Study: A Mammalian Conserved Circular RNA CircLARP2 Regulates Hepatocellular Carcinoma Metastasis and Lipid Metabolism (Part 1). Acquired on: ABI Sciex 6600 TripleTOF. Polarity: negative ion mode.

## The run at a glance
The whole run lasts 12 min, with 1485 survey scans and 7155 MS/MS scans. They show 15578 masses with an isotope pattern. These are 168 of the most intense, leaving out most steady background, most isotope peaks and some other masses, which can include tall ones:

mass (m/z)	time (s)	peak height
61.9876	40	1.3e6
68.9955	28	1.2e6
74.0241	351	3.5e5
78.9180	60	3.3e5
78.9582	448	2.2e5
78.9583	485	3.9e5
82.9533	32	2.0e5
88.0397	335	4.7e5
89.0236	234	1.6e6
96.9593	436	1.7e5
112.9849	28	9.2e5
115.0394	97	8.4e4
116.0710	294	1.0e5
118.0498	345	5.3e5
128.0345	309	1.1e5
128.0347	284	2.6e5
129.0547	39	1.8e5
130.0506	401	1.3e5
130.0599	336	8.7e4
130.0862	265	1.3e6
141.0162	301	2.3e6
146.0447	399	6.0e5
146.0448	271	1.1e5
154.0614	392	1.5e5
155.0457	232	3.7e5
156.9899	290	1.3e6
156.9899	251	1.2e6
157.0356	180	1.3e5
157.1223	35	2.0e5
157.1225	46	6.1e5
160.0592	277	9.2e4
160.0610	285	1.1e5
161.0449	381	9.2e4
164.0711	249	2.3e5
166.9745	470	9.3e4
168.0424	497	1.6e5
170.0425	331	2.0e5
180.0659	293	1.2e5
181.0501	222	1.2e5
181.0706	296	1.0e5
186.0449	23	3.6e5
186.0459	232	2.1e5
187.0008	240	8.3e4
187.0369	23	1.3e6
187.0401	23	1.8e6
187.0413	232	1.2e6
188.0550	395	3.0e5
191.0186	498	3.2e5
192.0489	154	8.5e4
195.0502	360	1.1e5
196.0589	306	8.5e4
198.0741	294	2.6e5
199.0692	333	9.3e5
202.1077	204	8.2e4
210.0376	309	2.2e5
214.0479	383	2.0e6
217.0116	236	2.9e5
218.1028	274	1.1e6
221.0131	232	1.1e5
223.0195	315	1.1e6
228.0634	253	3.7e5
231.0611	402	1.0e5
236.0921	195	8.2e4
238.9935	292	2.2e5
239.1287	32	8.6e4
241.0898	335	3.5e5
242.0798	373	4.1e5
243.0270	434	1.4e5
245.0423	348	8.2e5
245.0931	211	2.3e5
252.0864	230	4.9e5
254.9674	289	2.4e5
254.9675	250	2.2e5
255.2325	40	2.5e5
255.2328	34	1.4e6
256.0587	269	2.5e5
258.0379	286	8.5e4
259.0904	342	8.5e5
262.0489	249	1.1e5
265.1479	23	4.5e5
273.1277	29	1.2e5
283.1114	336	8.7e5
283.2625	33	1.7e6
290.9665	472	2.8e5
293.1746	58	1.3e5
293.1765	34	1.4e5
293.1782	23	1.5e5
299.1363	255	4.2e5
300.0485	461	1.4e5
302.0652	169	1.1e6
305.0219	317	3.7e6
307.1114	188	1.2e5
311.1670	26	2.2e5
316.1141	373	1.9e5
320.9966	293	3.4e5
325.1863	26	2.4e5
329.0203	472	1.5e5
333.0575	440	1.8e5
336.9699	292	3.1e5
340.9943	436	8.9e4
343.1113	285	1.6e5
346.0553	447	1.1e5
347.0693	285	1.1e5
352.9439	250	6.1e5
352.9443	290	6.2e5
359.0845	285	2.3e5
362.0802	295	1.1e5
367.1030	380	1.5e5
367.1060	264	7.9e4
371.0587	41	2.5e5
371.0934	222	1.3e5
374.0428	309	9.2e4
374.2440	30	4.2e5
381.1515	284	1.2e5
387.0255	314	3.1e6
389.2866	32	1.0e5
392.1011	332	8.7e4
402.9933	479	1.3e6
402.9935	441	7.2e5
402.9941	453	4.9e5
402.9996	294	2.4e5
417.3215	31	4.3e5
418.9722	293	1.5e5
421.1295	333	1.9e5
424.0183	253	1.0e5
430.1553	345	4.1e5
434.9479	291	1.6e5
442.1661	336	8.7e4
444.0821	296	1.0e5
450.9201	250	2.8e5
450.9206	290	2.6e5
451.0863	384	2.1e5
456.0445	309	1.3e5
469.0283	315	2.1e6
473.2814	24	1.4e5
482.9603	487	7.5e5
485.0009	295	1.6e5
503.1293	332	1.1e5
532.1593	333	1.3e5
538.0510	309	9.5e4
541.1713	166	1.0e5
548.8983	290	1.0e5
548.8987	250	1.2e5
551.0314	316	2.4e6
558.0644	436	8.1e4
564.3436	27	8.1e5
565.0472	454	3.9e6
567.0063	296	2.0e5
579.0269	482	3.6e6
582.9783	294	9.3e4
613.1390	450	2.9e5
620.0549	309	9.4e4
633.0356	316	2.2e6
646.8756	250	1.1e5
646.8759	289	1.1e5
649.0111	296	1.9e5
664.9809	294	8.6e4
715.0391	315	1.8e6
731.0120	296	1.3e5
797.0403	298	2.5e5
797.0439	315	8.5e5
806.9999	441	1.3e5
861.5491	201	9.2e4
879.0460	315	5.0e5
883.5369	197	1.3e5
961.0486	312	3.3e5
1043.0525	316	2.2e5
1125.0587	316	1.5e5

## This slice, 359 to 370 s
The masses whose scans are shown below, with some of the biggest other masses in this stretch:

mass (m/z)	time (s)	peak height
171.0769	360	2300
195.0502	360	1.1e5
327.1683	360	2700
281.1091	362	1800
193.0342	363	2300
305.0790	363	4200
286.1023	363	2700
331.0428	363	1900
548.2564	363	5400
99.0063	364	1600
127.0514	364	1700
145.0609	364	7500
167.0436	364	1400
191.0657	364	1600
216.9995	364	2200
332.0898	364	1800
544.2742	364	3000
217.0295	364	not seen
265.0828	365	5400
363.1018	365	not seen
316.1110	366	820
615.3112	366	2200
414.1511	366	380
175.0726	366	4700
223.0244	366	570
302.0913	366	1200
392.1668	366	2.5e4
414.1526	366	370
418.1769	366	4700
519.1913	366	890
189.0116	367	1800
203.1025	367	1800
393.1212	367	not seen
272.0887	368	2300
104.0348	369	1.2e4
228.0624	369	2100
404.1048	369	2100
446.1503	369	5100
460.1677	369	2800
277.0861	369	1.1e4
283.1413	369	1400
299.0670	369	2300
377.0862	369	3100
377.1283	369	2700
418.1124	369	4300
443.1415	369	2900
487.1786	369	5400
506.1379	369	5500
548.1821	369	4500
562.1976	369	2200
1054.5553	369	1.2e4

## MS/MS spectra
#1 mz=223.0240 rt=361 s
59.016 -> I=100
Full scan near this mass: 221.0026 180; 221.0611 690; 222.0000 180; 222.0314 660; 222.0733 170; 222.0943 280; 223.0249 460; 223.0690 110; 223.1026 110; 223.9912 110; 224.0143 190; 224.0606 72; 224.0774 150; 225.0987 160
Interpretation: Tentative composition C10H7O6-. This scan alone may not settle the call. Some main peaks are unassigned, so the spectrum may be mixed. The spectrum may be mixed.

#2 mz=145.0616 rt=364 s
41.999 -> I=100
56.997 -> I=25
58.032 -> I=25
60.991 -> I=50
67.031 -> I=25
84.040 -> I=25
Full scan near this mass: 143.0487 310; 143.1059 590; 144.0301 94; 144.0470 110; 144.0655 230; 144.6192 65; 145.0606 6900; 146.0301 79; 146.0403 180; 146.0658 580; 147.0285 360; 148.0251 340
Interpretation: Likely Glutamine, NC(=O)CCC(N)C(=O)O (C5H10N2O3, [M-H]-).
Fragment ions:
  41.999 CNO- cyanate
  56.997 C2HO2-
  67.031 C3H3N2-
Chance of each structure for C5H10N2O3 [M-H]-:
  Glutamine, NC(=O)CCC(N)C(=O)O, p=0.76
  not listed, p=0.24

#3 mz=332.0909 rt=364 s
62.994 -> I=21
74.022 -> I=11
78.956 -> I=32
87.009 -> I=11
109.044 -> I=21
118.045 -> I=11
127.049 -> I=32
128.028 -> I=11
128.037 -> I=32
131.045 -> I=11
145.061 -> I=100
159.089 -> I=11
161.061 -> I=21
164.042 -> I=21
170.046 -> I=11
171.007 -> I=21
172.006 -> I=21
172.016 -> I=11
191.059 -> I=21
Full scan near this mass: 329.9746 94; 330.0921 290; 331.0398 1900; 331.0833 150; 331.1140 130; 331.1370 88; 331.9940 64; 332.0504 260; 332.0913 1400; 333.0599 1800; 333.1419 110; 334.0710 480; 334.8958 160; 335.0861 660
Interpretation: Low-mass fragments fit 145.061 C5H9N2O3-, 87.009 C3H3O3-.

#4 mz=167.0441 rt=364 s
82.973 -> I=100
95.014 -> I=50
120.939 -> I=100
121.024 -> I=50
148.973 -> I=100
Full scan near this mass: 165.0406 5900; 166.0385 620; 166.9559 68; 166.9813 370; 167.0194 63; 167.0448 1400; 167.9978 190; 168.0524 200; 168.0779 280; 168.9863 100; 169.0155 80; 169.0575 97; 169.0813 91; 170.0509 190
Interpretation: Comes out with scan 2, and together they fit one molecule, C5H10N2O3, as [M-H]- there and [M+Na-2H]- here. The ion is then C5H8N2NaO3-.

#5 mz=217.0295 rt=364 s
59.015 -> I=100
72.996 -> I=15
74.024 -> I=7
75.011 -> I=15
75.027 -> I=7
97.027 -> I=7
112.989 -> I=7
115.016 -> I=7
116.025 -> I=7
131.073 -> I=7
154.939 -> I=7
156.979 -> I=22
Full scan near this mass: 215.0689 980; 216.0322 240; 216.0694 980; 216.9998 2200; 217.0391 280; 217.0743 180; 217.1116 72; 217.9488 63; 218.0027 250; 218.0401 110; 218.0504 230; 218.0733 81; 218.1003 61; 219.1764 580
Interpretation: Low-mass fragments fit 74.024 C2H4NO2-, 59.015 C2H3O2-. Formula candidates: C7H9N2O4S- 0.12.

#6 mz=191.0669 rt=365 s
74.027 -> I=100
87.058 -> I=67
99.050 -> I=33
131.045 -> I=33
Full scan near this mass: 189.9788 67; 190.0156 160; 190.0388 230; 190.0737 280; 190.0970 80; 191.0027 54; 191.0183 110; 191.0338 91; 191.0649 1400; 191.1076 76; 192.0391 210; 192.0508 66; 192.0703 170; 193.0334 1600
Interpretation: Appears at about the same time as scan 2, and the two masses fit one molecule, C5H10N2O3, as [M-H]- there and [M+HCOO]- here. So this ion is probably C6H11N2O5-.

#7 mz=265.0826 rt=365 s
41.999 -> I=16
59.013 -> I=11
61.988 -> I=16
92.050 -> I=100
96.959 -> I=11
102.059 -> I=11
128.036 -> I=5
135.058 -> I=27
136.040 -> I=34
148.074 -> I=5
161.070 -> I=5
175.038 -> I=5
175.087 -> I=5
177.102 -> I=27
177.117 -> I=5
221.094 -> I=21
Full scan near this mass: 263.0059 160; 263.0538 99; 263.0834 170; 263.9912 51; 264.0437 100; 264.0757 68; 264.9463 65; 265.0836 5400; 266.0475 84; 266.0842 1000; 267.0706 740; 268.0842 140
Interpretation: The ion is C12H13N2O5-.
Fragment ions:
  41.999 CNO-
  92.050 C6H6N-
  128.036 C5H6NO3-
  136.040 C7H6NO2-
  175.087 C10H11N2O-
  177.102 C10H13N2O-
  221.094 C11H13N2O3-

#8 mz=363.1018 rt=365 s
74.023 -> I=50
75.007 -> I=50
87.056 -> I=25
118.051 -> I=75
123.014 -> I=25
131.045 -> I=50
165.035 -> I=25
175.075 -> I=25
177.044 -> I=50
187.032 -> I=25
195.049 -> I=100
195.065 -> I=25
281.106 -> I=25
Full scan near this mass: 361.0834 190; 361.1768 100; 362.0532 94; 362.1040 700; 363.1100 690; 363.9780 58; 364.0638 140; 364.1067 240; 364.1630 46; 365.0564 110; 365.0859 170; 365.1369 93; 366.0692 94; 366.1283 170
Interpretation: Low-mass fragments fit 118.051 C4H8NO3-, 87.056 C3H7N2O-.

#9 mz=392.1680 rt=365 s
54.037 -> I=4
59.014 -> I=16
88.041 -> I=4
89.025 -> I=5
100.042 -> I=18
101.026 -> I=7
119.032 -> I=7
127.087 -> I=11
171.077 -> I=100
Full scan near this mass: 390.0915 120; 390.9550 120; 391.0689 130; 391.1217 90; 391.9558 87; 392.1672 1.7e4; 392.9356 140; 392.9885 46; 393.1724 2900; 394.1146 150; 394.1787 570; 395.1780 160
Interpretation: Ion C15H26N3O9-, likely [M-H]- of C15H27N3O9; structure open.
Fragment ions:
  59.014 C2H3O2-
  89.025 C3H5O3-
  127.087 C6H11N2O-
  171.077 C7H11N2O3-
Chance of each structure for C15H27N3O9 [M-H]-:
  CC(=O)NC1C(OC(C)C(N)C(=O)NC(C)C(=O)O)OC(CO)C(O)C1O (in silico), p=0.09
  CC(=O)NC1C(OC(C)C(NC(=O)C(C)N)C(=O)O)OC(CO)C(O)C1O (in silico), p=0.05
  not listed, p=0.86

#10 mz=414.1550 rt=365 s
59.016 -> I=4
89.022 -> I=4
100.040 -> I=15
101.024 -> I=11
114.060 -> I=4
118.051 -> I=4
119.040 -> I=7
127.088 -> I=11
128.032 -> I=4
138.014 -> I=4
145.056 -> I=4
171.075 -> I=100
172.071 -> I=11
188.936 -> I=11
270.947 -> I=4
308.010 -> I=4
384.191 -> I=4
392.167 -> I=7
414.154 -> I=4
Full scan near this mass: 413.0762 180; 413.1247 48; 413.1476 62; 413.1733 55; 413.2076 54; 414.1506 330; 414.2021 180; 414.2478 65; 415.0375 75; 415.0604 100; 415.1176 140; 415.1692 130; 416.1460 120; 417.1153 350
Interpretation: Low-mass fragments fit 127.088 C6H11N2O-, 101.024 C4H5O3-, 100.040 C4H6NO2-.

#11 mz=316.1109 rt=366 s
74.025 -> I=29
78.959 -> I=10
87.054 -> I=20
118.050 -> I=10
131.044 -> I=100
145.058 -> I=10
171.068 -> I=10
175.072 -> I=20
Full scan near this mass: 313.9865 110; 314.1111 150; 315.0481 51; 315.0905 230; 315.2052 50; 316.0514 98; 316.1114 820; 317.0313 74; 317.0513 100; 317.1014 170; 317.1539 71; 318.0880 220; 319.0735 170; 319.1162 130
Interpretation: Low-mass fragments fit 118.050 C4H8NO3-, 74.025 C2H4NO2-.

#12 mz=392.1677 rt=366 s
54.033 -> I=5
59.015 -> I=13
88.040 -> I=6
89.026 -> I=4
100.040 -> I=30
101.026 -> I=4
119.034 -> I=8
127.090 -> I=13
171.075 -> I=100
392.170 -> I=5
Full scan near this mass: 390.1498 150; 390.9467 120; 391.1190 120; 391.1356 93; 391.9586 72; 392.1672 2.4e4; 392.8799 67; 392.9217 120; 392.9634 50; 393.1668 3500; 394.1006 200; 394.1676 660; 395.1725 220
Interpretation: Ion C15H26N3O9-, likely [M-H]- of C15H27N3O9; structure open. Some main peaks are unassigned, so the spectrum may be mixed.

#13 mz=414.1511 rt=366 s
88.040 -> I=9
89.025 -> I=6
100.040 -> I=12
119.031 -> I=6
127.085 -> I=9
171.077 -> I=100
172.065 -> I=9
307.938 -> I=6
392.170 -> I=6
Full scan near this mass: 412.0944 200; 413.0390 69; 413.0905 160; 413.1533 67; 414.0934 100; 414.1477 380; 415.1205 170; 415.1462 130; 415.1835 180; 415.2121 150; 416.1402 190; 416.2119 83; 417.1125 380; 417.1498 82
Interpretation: Ion C15H25N3NaO9-, likely [M+Na-2H]- of C15H27N3O9; structure open. Another ion of the same compound would help confirm this. The spectrum may be mixed.
Fragment ions:
  88.040 C3H6NO2-
  89.025 C3H5O3-
  100.040 C4H6NO2-
  127.085 C4H12N2NaO-
  171.077 C7H11N2O3-

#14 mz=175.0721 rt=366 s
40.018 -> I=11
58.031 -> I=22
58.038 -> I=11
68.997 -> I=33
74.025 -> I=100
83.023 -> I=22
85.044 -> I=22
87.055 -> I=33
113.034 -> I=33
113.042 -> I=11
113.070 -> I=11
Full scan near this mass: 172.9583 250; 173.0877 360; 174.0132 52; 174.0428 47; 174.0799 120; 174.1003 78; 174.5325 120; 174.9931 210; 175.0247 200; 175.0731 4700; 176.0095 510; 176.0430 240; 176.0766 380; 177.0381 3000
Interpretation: The ion is C6H11N2O4-. This scan alone may not settle the call.

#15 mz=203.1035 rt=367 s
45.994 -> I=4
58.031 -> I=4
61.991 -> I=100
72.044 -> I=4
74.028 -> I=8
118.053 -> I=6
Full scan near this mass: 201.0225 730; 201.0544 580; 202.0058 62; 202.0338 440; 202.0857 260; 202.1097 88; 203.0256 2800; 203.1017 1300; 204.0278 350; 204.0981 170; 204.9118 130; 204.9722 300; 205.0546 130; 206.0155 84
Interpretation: The ion is C8H15N2O4-. Some main peaks are unassigned, so the spectrum may be mixed. The spectrum may be mixed.

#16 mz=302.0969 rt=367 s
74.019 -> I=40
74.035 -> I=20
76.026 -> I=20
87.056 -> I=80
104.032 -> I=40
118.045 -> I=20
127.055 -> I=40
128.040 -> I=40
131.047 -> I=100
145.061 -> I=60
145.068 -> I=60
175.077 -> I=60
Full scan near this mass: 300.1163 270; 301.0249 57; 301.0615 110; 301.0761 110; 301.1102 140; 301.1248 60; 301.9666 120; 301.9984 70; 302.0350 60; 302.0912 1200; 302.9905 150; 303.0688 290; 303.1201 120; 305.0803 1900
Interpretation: Low-mass fragments fit 145.061 C5H9N2O3-, 127.055 C10H7-, 87.056 C3H7N2O-.

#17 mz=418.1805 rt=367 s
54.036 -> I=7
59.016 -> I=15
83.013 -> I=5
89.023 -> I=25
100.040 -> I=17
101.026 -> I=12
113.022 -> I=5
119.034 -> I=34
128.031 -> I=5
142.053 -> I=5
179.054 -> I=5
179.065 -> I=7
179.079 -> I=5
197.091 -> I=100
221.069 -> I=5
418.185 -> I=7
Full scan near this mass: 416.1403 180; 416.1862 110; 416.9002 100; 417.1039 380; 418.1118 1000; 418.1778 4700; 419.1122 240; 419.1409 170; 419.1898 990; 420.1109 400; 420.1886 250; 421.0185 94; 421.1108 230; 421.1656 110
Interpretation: Ion C17H28N3O9-, likely [M-H]- of C17H29N3O9; structure open.
Fragment ions:
  54.036 C3H4N-
  89.023 C3H5O3-
  100.040 C4H6NO2-
  197.091 C9H13N2O3-
  418.185 C17H28N3O9- (precursor)
Chance of each structure for C17H29N3O9 [M-H]-:
  CC(=O)NC1C(OC(C)C(N)C(=O)N2CCCC2C(=O)O)OC(CO)C(O)C1O (in silico), p=0.11
  CC(=O)NC1C(OC(C)C(NC(=O)C2CCCN2)C(=O)O)OC(CO)C(O)C1O (in silico), p=0.07
  not listed, p=0.82

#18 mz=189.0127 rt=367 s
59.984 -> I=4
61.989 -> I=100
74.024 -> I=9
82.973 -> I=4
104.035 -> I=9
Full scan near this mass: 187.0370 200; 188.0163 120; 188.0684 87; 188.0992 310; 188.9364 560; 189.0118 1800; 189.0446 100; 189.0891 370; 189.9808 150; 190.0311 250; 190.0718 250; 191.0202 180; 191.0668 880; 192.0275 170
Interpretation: Unknown.

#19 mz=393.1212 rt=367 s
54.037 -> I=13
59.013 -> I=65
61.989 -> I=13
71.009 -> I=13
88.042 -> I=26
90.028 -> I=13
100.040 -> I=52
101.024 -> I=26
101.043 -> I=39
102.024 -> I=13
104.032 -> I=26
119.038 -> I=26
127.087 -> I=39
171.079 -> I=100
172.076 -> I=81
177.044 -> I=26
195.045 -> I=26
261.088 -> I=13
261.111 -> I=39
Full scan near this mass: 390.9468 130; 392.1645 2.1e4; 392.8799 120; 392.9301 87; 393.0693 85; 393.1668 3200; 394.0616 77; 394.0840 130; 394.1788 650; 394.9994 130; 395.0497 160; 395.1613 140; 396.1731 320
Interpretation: Low-mass fragments fit 101.024 C4H5O3-, 100.040 C4H6NO2-.

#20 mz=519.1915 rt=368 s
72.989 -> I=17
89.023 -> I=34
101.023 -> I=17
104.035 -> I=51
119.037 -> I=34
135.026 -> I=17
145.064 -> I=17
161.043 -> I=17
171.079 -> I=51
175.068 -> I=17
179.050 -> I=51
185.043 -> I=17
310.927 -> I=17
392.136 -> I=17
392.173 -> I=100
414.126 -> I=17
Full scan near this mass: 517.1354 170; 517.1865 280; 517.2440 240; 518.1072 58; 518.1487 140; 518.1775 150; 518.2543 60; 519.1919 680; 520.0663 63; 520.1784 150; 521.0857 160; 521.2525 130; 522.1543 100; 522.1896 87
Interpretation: Low-mass fragments fit 104.035 C3H6NO3-, 89.023 C3H5O3-.

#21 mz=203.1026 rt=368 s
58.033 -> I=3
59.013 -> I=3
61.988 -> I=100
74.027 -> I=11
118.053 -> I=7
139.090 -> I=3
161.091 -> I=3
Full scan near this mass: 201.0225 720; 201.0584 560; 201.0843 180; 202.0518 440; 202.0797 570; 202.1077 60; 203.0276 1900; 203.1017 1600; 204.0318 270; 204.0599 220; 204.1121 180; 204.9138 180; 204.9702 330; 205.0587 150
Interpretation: The ion is C8H15N2O4-.

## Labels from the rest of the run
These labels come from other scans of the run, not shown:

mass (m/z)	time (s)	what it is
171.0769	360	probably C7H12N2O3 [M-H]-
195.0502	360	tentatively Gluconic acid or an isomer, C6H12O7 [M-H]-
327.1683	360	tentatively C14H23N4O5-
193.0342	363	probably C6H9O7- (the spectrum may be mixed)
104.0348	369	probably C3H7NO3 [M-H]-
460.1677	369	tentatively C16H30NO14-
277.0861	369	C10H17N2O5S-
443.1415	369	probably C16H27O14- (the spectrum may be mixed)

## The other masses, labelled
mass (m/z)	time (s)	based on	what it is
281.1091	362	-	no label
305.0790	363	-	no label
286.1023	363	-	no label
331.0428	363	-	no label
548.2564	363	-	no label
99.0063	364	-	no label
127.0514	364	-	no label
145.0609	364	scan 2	likely Glutamine, C5H10N2O3 [M-H]-
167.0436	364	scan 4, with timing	probably [M+Na-2H]- of the molecule that gives 145.0609 (likely Glutamine)
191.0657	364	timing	probably [M+HCOO]- of the molecule that gives 145.0609 (likely Glutamine)
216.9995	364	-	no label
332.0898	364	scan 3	no label
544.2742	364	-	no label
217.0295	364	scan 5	no label
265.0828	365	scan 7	C12H13N2O5-
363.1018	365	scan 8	no label
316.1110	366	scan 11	no label
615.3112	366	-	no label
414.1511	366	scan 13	probably C15H27N3O9 [M+Na-2H]- (the spectrum may be mixed)
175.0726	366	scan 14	probably C6H11N2O4-
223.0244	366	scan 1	tentatively C10H7O6- (the spectrum may be mixed)
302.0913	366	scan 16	no label
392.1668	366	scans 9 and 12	probably C15H27N3O9 [M-H]-
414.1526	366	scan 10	no label
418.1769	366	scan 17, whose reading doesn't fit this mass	no label
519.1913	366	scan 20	no label
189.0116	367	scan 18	no label
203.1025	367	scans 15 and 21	probably C8H15N2O4- (the spectrum may be mixed)
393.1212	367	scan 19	no label
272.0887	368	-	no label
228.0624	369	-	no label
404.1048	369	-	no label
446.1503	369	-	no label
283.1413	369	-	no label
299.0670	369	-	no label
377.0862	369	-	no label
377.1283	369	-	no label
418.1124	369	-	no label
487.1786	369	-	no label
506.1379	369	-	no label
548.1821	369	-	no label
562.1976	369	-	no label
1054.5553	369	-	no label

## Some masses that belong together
- At 364 s, 3 masses probably come from one molecule, likely Glutamine (C5H10N2O3): 145.0609 [M-H]-, 191.0657 [M+HCOO]- and 167.0436 [M+Na-2H]-.